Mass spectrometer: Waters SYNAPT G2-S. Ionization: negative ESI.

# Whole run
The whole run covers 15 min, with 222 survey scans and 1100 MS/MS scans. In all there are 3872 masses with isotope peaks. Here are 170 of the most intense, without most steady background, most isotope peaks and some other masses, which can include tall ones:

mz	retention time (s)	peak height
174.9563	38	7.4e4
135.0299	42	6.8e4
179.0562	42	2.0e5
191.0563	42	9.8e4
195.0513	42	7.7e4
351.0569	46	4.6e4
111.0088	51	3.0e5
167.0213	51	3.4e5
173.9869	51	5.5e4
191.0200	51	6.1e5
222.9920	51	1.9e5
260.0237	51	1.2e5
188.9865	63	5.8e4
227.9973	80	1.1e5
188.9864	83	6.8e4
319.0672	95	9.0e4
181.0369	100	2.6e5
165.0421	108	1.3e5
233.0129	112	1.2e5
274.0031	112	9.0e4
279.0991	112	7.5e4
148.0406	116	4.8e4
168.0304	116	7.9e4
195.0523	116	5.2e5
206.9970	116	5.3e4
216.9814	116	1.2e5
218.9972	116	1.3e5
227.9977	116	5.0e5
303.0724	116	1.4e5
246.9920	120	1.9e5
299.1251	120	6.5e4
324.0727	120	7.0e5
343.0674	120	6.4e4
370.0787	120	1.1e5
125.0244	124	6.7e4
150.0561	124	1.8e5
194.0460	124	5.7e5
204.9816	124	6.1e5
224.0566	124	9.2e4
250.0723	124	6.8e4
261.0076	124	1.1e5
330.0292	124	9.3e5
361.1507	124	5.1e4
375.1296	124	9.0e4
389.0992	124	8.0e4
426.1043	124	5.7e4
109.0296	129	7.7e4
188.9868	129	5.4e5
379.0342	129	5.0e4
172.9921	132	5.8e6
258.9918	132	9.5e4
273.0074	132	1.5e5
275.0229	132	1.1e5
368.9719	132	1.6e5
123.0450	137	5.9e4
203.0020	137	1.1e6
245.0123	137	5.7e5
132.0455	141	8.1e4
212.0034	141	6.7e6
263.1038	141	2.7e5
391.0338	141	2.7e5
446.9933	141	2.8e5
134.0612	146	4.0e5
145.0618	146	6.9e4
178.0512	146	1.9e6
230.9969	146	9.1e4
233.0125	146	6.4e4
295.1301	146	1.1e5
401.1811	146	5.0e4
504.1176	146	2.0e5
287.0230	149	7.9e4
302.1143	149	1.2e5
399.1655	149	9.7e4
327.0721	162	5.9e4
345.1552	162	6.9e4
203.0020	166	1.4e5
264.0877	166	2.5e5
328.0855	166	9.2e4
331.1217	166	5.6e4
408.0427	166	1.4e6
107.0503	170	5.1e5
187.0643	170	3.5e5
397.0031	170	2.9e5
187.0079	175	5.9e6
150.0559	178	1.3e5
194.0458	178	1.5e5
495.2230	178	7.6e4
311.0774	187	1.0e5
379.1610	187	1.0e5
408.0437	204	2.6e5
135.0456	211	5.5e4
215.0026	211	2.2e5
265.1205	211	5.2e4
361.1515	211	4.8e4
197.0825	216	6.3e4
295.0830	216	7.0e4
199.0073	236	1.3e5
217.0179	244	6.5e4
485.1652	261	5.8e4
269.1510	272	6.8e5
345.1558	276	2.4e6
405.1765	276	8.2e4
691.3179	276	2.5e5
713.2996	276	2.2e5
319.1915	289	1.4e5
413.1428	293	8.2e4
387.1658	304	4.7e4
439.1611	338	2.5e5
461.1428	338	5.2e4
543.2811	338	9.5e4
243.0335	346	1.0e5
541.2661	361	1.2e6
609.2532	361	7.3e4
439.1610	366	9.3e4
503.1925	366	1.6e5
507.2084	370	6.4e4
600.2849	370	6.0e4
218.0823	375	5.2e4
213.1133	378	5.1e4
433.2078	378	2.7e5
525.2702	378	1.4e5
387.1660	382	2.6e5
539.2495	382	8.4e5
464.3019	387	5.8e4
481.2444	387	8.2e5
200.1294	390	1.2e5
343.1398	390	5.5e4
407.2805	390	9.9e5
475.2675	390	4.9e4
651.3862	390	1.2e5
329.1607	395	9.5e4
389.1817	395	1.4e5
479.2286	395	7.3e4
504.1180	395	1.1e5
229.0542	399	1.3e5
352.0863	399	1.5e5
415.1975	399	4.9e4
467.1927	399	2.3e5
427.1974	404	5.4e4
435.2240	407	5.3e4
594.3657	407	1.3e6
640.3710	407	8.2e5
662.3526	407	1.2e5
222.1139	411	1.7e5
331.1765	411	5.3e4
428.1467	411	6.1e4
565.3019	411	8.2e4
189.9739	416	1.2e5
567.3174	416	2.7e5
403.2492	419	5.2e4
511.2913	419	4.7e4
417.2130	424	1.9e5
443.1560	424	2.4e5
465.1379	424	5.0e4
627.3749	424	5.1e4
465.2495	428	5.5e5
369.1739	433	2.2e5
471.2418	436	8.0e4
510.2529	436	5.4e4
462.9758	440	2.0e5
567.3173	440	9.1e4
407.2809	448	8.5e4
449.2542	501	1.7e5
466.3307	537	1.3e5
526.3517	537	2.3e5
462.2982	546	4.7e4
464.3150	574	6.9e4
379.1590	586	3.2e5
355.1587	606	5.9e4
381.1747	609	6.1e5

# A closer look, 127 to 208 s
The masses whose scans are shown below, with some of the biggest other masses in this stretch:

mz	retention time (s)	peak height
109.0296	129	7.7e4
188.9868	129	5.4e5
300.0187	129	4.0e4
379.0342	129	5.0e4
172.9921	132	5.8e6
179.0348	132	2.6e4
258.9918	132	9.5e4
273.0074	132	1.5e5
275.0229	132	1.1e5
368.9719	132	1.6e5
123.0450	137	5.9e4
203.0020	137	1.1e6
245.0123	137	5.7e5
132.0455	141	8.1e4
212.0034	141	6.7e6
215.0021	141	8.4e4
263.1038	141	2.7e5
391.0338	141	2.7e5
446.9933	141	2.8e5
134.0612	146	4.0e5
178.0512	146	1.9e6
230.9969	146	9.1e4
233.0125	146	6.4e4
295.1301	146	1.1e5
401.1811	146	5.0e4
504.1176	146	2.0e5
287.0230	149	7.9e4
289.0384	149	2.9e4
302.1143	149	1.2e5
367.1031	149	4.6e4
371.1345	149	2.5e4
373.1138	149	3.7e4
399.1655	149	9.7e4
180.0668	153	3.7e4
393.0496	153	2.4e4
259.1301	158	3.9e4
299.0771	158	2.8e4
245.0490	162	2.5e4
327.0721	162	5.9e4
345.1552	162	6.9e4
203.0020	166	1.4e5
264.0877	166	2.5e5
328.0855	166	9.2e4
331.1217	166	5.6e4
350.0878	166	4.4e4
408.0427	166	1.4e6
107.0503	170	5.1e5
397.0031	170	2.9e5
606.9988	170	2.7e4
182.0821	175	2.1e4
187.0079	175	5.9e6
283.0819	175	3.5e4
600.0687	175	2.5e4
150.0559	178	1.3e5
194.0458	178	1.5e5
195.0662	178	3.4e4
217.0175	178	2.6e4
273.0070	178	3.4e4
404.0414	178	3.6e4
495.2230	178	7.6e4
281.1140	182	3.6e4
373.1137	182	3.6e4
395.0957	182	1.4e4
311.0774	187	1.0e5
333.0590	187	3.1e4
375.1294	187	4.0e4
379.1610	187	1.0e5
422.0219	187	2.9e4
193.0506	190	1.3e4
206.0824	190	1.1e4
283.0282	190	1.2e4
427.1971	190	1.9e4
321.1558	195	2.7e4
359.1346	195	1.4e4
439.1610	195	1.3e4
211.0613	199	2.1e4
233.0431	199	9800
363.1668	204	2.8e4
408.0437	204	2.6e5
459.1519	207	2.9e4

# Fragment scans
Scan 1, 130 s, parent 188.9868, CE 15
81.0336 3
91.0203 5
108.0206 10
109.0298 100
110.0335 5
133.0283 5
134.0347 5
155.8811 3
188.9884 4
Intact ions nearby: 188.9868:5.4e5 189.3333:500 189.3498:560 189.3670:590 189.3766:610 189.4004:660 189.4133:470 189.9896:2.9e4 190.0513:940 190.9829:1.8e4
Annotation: Likely formula C6H6O5S ([M-H]-, ion C6H5O5S-). (p = 0.87).
Chance of each structure for C6H6O5S [M-H]-:
Quinol sulfate, O=S(=O)(O)Oc1ccc(O)cc1 (0.19)
Dobesilic acid, O=S(=O)(O)c1cc(O)ccc1O (0.09)
resorcinol sulfate, O=S(=O)(O)Oc1cccc(O)c1 (0.06)
something else (0.66)
Fragment ions:
188.9884 C6H5O5S- precursor
109.0298 C6H5O2-

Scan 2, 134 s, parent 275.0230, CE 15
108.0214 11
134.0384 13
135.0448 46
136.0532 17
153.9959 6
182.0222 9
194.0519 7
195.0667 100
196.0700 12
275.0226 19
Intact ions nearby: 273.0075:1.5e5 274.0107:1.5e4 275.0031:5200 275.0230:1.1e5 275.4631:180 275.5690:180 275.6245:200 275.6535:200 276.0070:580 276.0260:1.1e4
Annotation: [M-H]- of C10H12O7S; a weak lead is Dihydro-ferulic acid sulfate, COc1cc(CCC(=O)O)ccc1OS(=O)(=O)O or something close to it. (p = 0.70). Class: Phenylpropanoic acids.
Chance of each structure for C10H12O7S [M-H]-:
Dihydro-ferulic acid sulfate, COc1cc(CCC(=O)O)ccc1OS(=O)(=O)O (0.23)
COc1ccc(CCC(=O)O)cc1OS(=O)(=O)O (0.09)
something else (0.68)
Fragment ions:
275.0226 C10H11O7S- precursor
195.0667 C10H11O4-
135.0448 C8H7O2-

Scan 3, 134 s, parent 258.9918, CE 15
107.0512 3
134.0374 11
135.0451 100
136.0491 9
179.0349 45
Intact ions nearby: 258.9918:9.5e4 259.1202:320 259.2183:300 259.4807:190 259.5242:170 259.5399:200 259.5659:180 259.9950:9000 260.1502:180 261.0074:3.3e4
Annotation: Likely formula C9H8O7S ([M-H]-, ion C9H7O7S-). (p = 0.98). Class: Cinnamic acids and derivatives.
Chance of each structure for C9H8O7S [M-H]-:
caffeic acid 3-sulfate, O=C(O)C=Cc1ccc(O)c(OS(=O)(=O)O)c1 (0.12)
Caffeic acid 4-O-sulfate, O=C(O)C=Cc1ccc(OS(=O)(=O)O)c(O)c1 (0.11)
something else (0.77)
Fragment ions:
179.0349 C9H7O4-
135.0451 C8H7O2-

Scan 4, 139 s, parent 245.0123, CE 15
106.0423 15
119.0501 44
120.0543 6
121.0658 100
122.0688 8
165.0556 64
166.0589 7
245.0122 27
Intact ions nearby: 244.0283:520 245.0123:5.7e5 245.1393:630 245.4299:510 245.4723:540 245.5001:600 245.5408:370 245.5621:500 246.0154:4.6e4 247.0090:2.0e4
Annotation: C9H10O6S, seen as [M-H]-. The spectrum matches 3-(3-Hydroxyphenyl)propionic acid sulfate, S(=O)(=O)(O)Oc1cccc(CCC(=O)O)c1 (MSI level 2). Regioisomers cannot be ruled out by MS2. Class: Phenylpropanoic acids.
Fragment ions:
245.0122 C9H9O6S- precursor
165.0556 C9H9O3- from *Oc1cccc(CCC(=O)O)c1
121.0658 C8H9O-
119.0501 C8H7O-

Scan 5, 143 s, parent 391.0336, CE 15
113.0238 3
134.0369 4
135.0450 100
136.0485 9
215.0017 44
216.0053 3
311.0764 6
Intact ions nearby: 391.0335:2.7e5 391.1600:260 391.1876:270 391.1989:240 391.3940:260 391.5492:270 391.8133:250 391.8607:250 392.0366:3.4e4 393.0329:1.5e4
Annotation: Likely formula C14H16O11S ([M-H]-, ion C14H15O11S-). (p = 0.99). Class: Organooxygen compounds.
Chance of each structure for C14H16O11S [M-H]-:
C=Cc1ccc(OC2OC(C(=O)O)C(O)C(O)C2O)c(OS(=O)(=O)O)c1 (in silico) (0.06)
C=Cc1ccc(OS(=O)(=O)O)c(OC2OC(C(=O)O)C(O)C(O)C2O)c1 (in silico) (0.04)
something else (0.90)
Fragment ions:
311.0764 C14H15O8-
215.0017 C8H7O5S-
135.0450 C8H7O2-

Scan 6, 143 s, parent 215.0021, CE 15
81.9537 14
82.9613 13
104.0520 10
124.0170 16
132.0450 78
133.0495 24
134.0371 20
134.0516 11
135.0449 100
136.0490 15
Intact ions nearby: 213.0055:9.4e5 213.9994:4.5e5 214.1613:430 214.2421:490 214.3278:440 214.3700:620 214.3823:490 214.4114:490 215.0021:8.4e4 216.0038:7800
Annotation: Best ion formula, uncertain: C8H7O5S-.

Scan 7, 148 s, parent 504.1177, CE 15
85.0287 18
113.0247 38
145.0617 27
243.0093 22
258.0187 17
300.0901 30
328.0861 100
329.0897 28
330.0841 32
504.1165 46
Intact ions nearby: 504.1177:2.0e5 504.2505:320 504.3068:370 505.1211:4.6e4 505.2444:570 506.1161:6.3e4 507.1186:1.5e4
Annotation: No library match. Formula: undetermined. Losses from the precursor: C6H8O6 to 328.0861.

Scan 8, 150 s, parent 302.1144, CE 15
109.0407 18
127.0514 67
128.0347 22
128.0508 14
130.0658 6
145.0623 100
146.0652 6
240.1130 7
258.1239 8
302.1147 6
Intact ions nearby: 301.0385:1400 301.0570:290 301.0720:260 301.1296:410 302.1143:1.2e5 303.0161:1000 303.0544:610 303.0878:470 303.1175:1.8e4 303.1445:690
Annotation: The ion is C15H16N3O4-. (p = 1.00). Class: Carboxylic acids and derivatives.
Fragment ions:
302.1147 C15H16N3O4- precursor
258.1239 C14H16N3O2-
240.1130 C14H14N3O-
145.0623 C5H9N2O3-
130.0658 C9H8N-
128.0508 C9H6N-
128.0347 C5H6NO3-
127.0514 C5H7N2O2-
109.0407 C5H5N2O-

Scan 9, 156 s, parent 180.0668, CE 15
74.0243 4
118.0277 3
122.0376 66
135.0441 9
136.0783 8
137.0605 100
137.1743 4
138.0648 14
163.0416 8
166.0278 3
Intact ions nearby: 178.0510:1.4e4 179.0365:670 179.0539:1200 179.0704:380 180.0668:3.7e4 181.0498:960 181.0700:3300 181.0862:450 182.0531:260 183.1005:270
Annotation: The ion is C9H10NO3-. (p = 1.00).
Fragment ions:
163.0416 C9H7O3-
137.0605 C8H9O2-
136.0783 C8H10NO-
135.0441 C8H7O2-
74.0243 C2H4NO2-

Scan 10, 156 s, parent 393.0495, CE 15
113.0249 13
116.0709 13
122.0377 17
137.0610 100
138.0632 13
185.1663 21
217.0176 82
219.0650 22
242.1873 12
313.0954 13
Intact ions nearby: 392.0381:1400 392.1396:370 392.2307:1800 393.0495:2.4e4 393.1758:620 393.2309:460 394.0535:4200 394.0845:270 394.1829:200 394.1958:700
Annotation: Likely formula C14H18O11S ([M-H]-, ion C14H17O11S-). (p = 0.95). Class: Organooxygen compounds.
Fragment ions:
313.0954 C14H17O8-
219.0650 C12H11O4-
217.0176 C8H9O5S-
137.0610 C8H9O2-
113.0249 C5H5O3-

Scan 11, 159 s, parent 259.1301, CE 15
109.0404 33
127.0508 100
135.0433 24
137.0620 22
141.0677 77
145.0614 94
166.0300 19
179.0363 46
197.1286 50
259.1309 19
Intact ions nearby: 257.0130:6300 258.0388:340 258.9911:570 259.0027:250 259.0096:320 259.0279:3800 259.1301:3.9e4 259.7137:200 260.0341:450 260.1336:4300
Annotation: Likely formula C11H20N2O5 ([M-H]-, ion C11H19N2O5-). (p = 0.77). Class: Carboxylic acids and derivatives.
Chance of each structure for C11H20N2O5 [M-H]-:
5-amino-2-[(2-butoxyacetyl)amino]-5-oxopentanoic acid, CCCCOCC(=O)NC(CCC(N)=O)C(=O)O (0.09)
NC(=O)CCC(NC(=O)CCCCCO)C(=O)O (in silico) (0.03)
something else (0.88)
Fragment ions:
259.1309 C11H19N2O5- precursor
197.1286 C10H17N2O2-
145.0614 C5H9N2O3-
141.0677 C6H9N2O2-
137.0620 C8H9O2-
127.0508 C5H7N2O2-
109.0404 C5H5N2O-

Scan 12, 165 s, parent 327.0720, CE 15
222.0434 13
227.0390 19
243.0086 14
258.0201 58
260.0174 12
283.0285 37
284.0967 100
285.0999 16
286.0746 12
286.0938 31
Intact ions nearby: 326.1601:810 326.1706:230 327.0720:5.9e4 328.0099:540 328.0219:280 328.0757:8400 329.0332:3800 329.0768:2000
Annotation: The ion is C14H15O9-. This scan alone may not settle the call. Much of the strong signal is not assigned to this ion.

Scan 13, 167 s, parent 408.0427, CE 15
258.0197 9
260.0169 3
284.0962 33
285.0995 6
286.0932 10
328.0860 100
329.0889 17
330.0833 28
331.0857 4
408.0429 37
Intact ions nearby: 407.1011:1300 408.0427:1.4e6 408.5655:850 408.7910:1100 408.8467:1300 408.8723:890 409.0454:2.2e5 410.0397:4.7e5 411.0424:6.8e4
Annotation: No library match. Candidate ion formulas, none certain: C14H18NO9S2- 0.79. The first would be C14H19NO9S2 as [M-H]-. If C14H18NO9S2-: peaks explained: 330.0833 C13H16NO9-, 328.0860 C14H18NO6S-, 286.0932 C12H16NO7-, 284.0962 C13H18NO4S-. Losses from the precursor: SO3 to 328.0860.

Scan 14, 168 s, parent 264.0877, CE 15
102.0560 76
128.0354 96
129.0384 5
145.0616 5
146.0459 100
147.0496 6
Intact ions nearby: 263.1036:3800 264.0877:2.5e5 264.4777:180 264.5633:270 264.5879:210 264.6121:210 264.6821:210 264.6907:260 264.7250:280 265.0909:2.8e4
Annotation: Best structure, with high confidence: N-Phenylacetylglutamic acid, O=C(O)CCC(NC(=O)Cc1ccccc1)C(=O)O (C13H15NO5, [M-H]-). (p = 0.92). Class: Carboxylic acids and derivatives.
Chance of each structure for C13H15NO5 [M-H]-:
N-Phenylacetylglutamic acid, O=C(O)CCC(NC(=O)Cc1ccccc1)C(=O)O (0.92)
something else (0.08)
Fragment ions:
146.0459 C5H8NO4- from *NC(CCC(=O)O)C(=O)O
128.0354 C5H6NO3-
102.0560 C4H8NO2-

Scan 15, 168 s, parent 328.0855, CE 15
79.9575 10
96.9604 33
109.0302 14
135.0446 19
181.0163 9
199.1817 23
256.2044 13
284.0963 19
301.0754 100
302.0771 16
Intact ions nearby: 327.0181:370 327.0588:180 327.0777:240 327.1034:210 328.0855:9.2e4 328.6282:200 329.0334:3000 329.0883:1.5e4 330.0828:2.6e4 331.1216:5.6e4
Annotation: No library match. Candidate ion formulas, none certain: C14H18NO6S- 0.39. Losses from the precursor: HCN to 301.0754, CO2 to 284.0963.

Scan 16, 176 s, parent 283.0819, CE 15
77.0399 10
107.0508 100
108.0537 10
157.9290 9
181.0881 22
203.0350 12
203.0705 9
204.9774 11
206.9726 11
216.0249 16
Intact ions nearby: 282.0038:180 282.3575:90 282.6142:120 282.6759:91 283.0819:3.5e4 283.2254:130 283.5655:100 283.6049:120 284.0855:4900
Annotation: The ion is C13H15O7-. (p = 0.94).
Fragment ions:
203.0705 C12H11O3-
203.0350 C11H7O4-
181.0881 C10H13O3-
107.0508 C7H7O-
77.0399 C6H5-

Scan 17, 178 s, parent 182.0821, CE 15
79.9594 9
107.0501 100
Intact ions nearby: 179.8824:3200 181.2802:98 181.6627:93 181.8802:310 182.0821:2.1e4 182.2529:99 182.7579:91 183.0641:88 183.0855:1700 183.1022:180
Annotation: Best ion formula, uncertain: C9H12NO3-. (p = 0.84).
Fragment ions:
107.0501 C7H7O-

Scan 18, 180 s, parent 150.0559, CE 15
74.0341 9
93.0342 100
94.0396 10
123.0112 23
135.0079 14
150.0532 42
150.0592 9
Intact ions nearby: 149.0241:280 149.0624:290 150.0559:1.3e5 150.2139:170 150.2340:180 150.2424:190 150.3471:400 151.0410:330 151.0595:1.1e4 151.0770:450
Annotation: Likely formula C8H9NO2 ([M-H]-, ion C8H8NO2-). This scan alone may not settle the call. (p = 0.80).
Fragment ions:
93.0342 C6H5O-

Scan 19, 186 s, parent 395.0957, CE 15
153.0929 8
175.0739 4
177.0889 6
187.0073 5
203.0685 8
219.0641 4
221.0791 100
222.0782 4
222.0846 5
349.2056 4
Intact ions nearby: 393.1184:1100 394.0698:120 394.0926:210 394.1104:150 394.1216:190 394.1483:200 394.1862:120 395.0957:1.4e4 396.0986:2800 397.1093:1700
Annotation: Best ion formula, uncertain: C16H20NaO10-. This ion alone may not settle the call. (p = 0.79).
Fragment ions:
221.0791 C10H14NaO4-
219.0641 C10H12NaO4-
203.0685 C10H12NaO3-
177.0889 C9H14NaO2-
175.0739 C9H12NaO2-
153.0929 C9H13O2-

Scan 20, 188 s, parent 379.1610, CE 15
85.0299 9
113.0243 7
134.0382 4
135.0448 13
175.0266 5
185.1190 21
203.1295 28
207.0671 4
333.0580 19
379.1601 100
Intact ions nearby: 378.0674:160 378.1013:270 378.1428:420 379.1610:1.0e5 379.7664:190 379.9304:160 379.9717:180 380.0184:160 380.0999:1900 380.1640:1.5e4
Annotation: Best ion formula, uncertain: C16H27O10-. (p = 0.68).
Fragment ions:
379.1601 C16H27O10- precursor
207.0671 C11H11O4-
203.1295 C10H19O4-
185.1190 C10H17O3-
135.0448 C8H7O2-
113.0243 C5H5O3-
85.0299 C4H5O2-

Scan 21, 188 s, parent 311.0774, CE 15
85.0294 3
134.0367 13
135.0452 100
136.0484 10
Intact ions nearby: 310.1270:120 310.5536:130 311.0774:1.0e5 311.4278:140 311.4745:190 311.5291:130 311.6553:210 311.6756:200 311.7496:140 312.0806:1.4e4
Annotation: Likely formula C14H16O8 ([M-H]-, ion C14H15O8-). (p = 0.98). Class: Organooxygen compounds.
Chance of each structure for C14H16O8 [M-H]-:
C=Cc1ccc(OC2OC(C(=O)O)C(O)C(O)C2O)c(O)c1 (0.23)
C=Cc1ccc(O)c(OC2OC(C(=O)O)C(O)C(O)C2O)c1 (in silico) (0.03)
something else (0.74)
Fragment ions:
135.0452 C8H7O2-

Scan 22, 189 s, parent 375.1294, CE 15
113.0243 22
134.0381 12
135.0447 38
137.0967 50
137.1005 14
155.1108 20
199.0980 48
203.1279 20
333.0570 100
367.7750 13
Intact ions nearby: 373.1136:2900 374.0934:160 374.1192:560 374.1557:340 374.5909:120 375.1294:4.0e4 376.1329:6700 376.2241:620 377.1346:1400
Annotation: Best ion formula, uncertain: C16H23O10-. (p = 0.84).
Fragment ions:
203.1279 C10H19O4-
199.0980 C10H15O4-
137.0967 C9H13O-
135.0447 C8H7O2-
113.0243 C5H5O3-

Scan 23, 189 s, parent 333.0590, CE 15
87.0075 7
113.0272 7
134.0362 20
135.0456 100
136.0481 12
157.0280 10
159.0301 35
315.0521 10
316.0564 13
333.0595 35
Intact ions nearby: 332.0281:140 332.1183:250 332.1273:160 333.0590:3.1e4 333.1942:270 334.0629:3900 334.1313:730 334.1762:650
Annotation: Comes out with scan 21, and together they fit one molecule, C14H16O8, as [M-H]- there and [M+Na-2H]- here. That would make the ion C14H14NaO8-.
Fragment ions:
333.0595 C14H14NaO8- precursor
159.0301 C6H7O5-
157.0280 C8H6NaO2-
135.0456 C8H7O2-

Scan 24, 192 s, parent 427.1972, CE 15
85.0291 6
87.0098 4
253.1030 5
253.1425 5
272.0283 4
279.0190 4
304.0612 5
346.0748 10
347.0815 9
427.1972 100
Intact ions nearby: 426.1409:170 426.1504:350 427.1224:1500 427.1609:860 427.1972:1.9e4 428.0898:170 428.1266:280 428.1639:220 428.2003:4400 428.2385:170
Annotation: Best ion formula, uncertain: C21H31O9-. This scan alone may not settle the call.

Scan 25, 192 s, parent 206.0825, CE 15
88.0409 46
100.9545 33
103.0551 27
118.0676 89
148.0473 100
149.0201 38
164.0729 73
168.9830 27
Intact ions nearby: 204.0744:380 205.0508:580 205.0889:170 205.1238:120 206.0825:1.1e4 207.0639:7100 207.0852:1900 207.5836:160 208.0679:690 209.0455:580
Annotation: Best ion formula, uncertain: C11H12NO3-. (p = 0.69).
Fragment ions:
164.0729 C9H10NO2-
118.0676 C8H8N-
103.0551 C8H7-
88.0409 C3H6NO2-

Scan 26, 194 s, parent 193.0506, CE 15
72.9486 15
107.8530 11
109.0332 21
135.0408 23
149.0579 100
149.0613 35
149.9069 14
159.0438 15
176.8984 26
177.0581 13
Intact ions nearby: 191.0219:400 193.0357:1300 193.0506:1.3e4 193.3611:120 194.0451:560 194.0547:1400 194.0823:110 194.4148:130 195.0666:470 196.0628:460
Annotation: Best ion formula, uncertain: C10H9O4-.

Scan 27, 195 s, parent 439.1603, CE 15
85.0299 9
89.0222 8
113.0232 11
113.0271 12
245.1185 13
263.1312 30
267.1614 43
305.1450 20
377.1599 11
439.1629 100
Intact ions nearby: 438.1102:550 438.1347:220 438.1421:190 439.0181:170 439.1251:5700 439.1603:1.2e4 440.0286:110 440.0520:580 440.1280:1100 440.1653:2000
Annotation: Best ion formula, uncertain: C21H27O10-. This scan alone may not settle the call. (p = 0.85).
Fragment ions:
439.1629 C21H27O10- precursor
377.1599 C20H25O7-
267.1614 C15H23O4-
263.1312 C15H19O4-
245.1185 C15H17O3-
113.0232 C5H5O3-
85.0299 C4H5O2-

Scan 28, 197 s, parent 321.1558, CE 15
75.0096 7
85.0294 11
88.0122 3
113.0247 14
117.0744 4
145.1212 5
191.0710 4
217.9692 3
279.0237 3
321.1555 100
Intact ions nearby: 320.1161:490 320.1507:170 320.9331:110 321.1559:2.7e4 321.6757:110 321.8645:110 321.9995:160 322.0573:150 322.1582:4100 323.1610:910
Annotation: Best ion formula, uncertain: C14H25O8-.

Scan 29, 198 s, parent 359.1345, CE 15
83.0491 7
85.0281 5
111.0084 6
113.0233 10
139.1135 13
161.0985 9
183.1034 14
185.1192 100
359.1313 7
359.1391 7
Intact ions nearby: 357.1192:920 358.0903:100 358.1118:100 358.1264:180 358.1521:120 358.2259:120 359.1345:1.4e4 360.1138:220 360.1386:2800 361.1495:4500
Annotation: Best ion formula, uncertain: C16H23O9-. (p = 0.63).
Fragment ions:
359.1391 C16H23O9- precursor
359.1313 C16H23O9- precursor
185.1192 C10H17O3-
183.1034 C10H15O3-
161.0985 C11H13O-
139.1135 C9H15O-
113.0233 C5H5O3-
111.0084 C5H3O3-
83.0491 C5H7O-

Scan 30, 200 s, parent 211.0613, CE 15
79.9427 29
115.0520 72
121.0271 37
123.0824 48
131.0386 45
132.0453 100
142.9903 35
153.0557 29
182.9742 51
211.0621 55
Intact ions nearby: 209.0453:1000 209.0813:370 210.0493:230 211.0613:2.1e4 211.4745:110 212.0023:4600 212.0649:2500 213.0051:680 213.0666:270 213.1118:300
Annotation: Best ion formula, uncertain: C10H11O5-. This scan alone may not settle the call. Much of the strong signal is not assigned to this ion.

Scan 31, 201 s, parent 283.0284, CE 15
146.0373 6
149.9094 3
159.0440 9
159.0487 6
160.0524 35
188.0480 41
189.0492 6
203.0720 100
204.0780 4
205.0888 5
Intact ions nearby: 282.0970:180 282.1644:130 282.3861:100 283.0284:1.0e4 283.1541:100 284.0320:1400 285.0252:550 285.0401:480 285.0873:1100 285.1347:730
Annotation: Best ion formula, uncertain: C12H11O6S-. This scan alone may not settle the call. (p = 0.78).
Fragment ions:
203.0720 C12H11O3-
159.0440 C10H7O2-

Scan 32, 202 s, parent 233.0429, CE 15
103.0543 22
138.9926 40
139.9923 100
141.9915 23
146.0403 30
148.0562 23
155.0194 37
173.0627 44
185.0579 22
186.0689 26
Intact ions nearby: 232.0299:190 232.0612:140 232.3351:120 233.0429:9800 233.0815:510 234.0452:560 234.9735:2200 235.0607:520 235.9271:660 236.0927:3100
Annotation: Best ion formula, uncertain: C10H10NaO5-. This ion alone may not settle the call. Much of the strong signal is not assigned to this ion.

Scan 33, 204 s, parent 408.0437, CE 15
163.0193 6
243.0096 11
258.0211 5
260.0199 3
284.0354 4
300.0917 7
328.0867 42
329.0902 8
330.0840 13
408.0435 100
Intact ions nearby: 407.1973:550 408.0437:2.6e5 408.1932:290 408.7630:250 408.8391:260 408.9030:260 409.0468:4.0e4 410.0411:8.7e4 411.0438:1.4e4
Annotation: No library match. Candidate ion formulas, none certain: C14H18NO9S2- 0.23. Losses from the precursor: SO3 to 328.0867.

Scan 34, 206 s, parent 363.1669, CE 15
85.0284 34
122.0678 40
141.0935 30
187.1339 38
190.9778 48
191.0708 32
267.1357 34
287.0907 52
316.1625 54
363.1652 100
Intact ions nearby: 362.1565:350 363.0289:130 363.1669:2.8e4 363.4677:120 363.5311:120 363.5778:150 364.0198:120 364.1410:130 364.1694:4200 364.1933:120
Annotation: The ion is C16H27O9-. This scan alone may not settle the call. Much of the strong signal is not assigned to this ion.

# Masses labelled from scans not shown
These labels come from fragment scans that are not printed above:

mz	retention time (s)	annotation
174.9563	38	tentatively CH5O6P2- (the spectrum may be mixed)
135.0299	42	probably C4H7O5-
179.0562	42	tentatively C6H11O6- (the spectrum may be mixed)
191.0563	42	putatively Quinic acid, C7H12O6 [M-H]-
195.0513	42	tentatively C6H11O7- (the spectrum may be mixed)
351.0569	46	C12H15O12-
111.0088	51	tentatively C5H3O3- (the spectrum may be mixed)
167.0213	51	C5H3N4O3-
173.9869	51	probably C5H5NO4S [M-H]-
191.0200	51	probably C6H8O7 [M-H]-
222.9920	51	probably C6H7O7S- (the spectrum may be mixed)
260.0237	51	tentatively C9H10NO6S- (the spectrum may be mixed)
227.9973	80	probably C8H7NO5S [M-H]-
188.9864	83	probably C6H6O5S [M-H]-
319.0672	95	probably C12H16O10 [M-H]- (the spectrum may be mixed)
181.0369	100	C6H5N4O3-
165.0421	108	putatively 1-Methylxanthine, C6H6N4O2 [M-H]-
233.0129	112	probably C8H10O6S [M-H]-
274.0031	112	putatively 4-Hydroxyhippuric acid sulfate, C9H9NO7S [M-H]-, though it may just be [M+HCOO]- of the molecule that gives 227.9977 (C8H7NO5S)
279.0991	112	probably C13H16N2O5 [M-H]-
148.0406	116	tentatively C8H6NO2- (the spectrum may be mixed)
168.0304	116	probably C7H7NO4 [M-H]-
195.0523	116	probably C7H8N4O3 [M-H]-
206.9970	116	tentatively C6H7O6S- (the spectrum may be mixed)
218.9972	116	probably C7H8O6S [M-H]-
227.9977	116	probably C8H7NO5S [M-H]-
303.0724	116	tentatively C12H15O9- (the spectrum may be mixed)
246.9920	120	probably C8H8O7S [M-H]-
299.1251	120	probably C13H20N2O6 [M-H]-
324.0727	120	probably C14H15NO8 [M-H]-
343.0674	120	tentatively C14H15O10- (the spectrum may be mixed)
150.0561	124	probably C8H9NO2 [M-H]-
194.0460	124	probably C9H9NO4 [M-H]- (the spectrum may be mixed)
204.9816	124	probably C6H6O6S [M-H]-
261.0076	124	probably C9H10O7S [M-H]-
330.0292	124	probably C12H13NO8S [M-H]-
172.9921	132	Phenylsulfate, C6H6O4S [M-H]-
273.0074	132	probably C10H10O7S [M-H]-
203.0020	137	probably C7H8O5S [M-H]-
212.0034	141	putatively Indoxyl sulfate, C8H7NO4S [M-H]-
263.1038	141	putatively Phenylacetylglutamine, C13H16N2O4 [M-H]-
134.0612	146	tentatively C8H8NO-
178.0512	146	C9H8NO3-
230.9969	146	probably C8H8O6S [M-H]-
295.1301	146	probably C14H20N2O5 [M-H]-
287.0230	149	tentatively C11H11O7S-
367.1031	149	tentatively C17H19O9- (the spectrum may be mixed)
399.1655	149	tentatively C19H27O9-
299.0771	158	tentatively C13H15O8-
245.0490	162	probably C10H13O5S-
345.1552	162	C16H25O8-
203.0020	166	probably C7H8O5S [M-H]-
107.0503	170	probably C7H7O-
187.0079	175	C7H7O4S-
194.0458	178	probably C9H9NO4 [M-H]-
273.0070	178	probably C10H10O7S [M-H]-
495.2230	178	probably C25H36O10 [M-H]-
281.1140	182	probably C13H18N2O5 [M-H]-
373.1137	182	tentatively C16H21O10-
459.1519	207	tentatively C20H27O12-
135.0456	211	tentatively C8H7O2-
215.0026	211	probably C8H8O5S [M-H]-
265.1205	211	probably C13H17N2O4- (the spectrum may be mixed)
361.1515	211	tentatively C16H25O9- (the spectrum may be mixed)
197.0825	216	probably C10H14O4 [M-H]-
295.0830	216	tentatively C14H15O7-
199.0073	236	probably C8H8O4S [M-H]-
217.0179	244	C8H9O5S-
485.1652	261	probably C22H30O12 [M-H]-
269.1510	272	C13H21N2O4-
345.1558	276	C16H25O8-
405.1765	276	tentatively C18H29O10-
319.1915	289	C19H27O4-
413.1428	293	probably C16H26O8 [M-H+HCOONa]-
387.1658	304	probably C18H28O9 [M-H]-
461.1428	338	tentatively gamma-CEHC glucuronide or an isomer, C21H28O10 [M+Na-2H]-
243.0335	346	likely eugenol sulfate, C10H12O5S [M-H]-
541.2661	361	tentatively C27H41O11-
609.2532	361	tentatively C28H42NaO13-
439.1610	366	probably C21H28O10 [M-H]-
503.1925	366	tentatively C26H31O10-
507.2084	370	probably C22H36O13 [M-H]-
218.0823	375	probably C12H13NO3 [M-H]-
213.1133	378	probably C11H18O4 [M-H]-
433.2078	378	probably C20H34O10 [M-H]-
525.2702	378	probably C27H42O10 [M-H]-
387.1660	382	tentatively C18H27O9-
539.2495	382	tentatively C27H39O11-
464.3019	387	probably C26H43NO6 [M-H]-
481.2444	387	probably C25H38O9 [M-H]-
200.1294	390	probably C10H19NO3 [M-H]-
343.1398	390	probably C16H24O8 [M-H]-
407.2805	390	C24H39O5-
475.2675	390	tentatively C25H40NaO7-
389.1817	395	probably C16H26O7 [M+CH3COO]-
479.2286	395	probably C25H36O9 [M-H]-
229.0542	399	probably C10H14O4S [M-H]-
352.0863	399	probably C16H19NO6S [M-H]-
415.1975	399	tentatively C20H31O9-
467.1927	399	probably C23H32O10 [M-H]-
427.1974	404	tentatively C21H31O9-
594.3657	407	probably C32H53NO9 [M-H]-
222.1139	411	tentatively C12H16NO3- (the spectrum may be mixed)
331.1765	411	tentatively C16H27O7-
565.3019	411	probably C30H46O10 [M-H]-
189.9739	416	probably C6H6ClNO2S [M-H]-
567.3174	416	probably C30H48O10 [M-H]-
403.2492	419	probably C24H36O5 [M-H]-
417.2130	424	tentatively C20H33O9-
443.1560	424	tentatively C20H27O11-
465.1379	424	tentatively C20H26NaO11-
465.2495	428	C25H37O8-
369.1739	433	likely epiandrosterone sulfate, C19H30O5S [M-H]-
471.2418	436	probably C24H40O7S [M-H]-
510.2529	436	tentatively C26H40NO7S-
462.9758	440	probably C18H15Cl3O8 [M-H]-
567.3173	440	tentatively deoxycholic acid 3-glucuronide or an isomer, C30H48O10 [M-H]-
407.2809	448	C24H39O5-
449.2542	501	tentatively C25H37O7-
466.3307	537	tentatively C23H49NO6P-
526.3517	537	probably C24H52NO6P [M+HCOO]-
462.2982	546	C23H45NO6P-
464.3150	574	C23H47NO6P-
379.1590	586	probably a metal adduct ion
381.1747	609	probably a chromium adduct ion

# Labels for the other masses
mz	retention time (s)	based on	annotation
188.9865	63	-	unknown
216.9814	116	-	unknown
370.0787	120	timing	probably [M+HCOO]- of the molecule that gives 324.0727 (C14H15NO8)
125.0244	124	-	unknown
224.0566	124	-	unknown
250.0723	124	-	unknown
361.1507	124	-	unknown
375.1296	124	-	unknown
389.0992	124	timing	probably [2M-H]- of the molecule that gives 194.0460 (C9H9NO4)
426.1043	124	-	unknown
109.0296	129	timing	probably an in-source fragment of the molecule that gives 188.9868 (C6H6O5S)
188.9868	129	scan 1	probably C6H6O5S [M-H]-
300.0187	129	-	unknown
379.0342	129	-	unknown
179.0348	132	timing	probably an in-source fragment of the molecule that gives 258.9918 (C9H8O7S)
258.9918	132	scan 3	probably C9H8O7S [M-H]-
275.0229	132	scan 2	tentatively Dihydro-ferulic acid sulfate or an isomer, C10H12O7S [M-H]-
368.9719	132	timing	probably [2M+Na-2H]- of the molecule that gives 172.9921 (Phenylsulfate)
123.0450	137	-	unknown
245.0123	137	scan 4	putatively 3-(3-Hydroxyphenyl)propionic acid sulfate, C9H10O6S [M-H]-
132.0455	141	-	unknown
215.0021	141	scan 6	tentatively C8H7O5S-
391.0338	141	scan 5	probably C14H16O11S [M-H]-
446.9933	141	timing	probably [2M+Na-2H]- of the molecule that gives 212.0034 (putatively Indoxyl sulfate)
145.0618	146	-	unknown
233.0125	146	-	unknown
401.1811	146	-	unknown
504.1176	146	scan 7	unknown
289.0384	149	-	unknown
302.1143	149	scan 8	C15H16N3O4-
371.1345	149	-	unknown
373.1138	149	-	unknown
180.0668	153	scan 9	C9H10NO3-
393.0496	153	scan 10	probably C14H18O11S [M-H]-
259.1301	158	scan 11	probably C11H20N2O5 [M-H]-
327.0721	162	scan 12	probably C14H15O9- (the spectrum may be mixed)
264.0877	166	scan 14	N-Phenylacetylglutamic acid, C13H15NO5 [M-H]-
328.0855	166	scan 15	unknown
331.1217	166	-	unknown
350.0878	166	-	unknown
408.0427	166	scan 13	unknown
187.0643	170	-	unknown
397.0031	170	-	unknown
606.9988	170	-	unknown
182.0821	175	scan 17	tentatively C9H12NO3-
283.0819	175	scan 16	C13H15O7-
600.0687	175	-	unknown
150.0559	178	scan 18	probably C8H9NO2 [M-H]-
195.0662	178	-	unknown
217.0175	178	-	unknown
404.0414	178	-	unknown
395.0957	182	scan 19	tentatively C16H20NaO10-
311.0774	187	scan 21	probably C14H16O8 [M-H]-
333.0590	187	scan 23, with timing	probably [M+Na-2H]- of the molecule that gives 311.0774 (C14H16O8)
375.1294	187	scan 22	tentatively C16H23O10-
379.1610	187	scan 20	tentatively C16H27O10-
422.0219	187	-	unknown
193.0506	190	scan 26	tentatively C10H9O4-
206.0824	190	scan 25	tentatively C11H12NO3-
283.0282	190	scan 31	tentatively C12H11O6S-
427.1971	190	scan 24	tentatively C21H31O9-
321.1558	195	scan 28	tentatively C14H25O8-
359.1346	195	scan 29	tentatively C16H23O9-
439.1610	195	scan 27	tentatively C21H27O10-
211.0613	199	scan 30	tentatively C10H11O5- (the spectrum may be mixed)
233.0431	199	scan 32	tentatively C10H10NaO5- (the spectrum may be mixed)
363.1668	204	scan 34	probably C16H27O9- (the spectrum may be mixed)
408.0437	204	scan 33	unknown
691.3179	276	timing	probably [2M-H]- of the molecule that gives 345.1558 (C16H26O8)
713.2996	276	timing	probably [2M+Na-2H]- of the molecule that gives 345.1558 (C16H26O8)
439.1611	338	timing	probably [M-H]- of the molecule that gives 461.1428 (tentatively gamma-CEHC glucuronide or an isomer)
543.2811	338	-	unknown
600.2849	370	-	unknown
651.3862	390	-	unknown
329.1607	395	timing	probably [M-H]- of the molecule that gives 389.1817 (C16H26O7)
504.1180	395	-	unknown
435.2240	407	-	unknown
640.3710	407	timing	probably [M+HCOO]- of the molecule that gives 594.3657 (C32H53NO9)
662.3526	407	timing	probably [M-H+HCOONa]- of the molecule that gives 594.3657 (C32H53NO9)
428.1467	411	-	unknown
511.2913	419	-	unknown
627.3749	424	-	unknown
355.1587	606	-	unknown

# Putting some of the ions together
- At 120 s, 2 masses probably come from one molecule, C14H15NO8: 324.0727 [M-H]- and 370.0787 [M+HCOO]-.
- At 124 s, 2 masses probably come from one molecule, C9H9NO4: 194.0460 [M-H]- and 389.0992 [2M-H]-.
- At 129 s, 2 masses probably come from one molecule, C6H6O5S: 188.9868 [M-H]- and 109.0296 fragment.
- At 132 s, 2 masses probably come from one molecule, Phenylsulfate (C6H6O4S): 172.9921 [M-H]- and 368.9719 [2M+Na-2H]-.
- At 132 s, 2 masses probably come from one molecule, C9H8O7S: 258.9918 [M-H]- and 179.0348 fragment.
- At 141 s, 2 masses probably come from one molecule, putatively Indoxyl sulfate (C8H7NO4S): 212.0034 [M-H]- and 446.9933 [2M+Na-2H]-.
- At 187 s, 2 masses probably come from one molecule, C14H16O8: 311.0774 [M-H]- and 333.0590 [M+Na-2H]-.
- At 276 s, 3 masses probably come from one molecule, C16H26O8: 345.1558 [M-H]-, 691.3179 [2M-H]- and 713.2996 [2M+Na-2H]-.
- At 338 s, 2 masses probably come from one molecule, tentatively gamma-CEHC glucuronide or an isomer (C21H28O10): 461.1428 [M+Na-2H]- and 439.1611 [M-H]-.
- At 395 s, 2 masses probably come from one molecule, C16H26O7: 389.1817 [M+CH3COO]- and 329.1607 [M-H]-.
- At 407 s, 3 masses probably come from one molecule, C32H53NO9: 594.3657 [M-H]-, 640.3710 [M+HCOO]- and 662.3526 [M-H+HCOONa]-.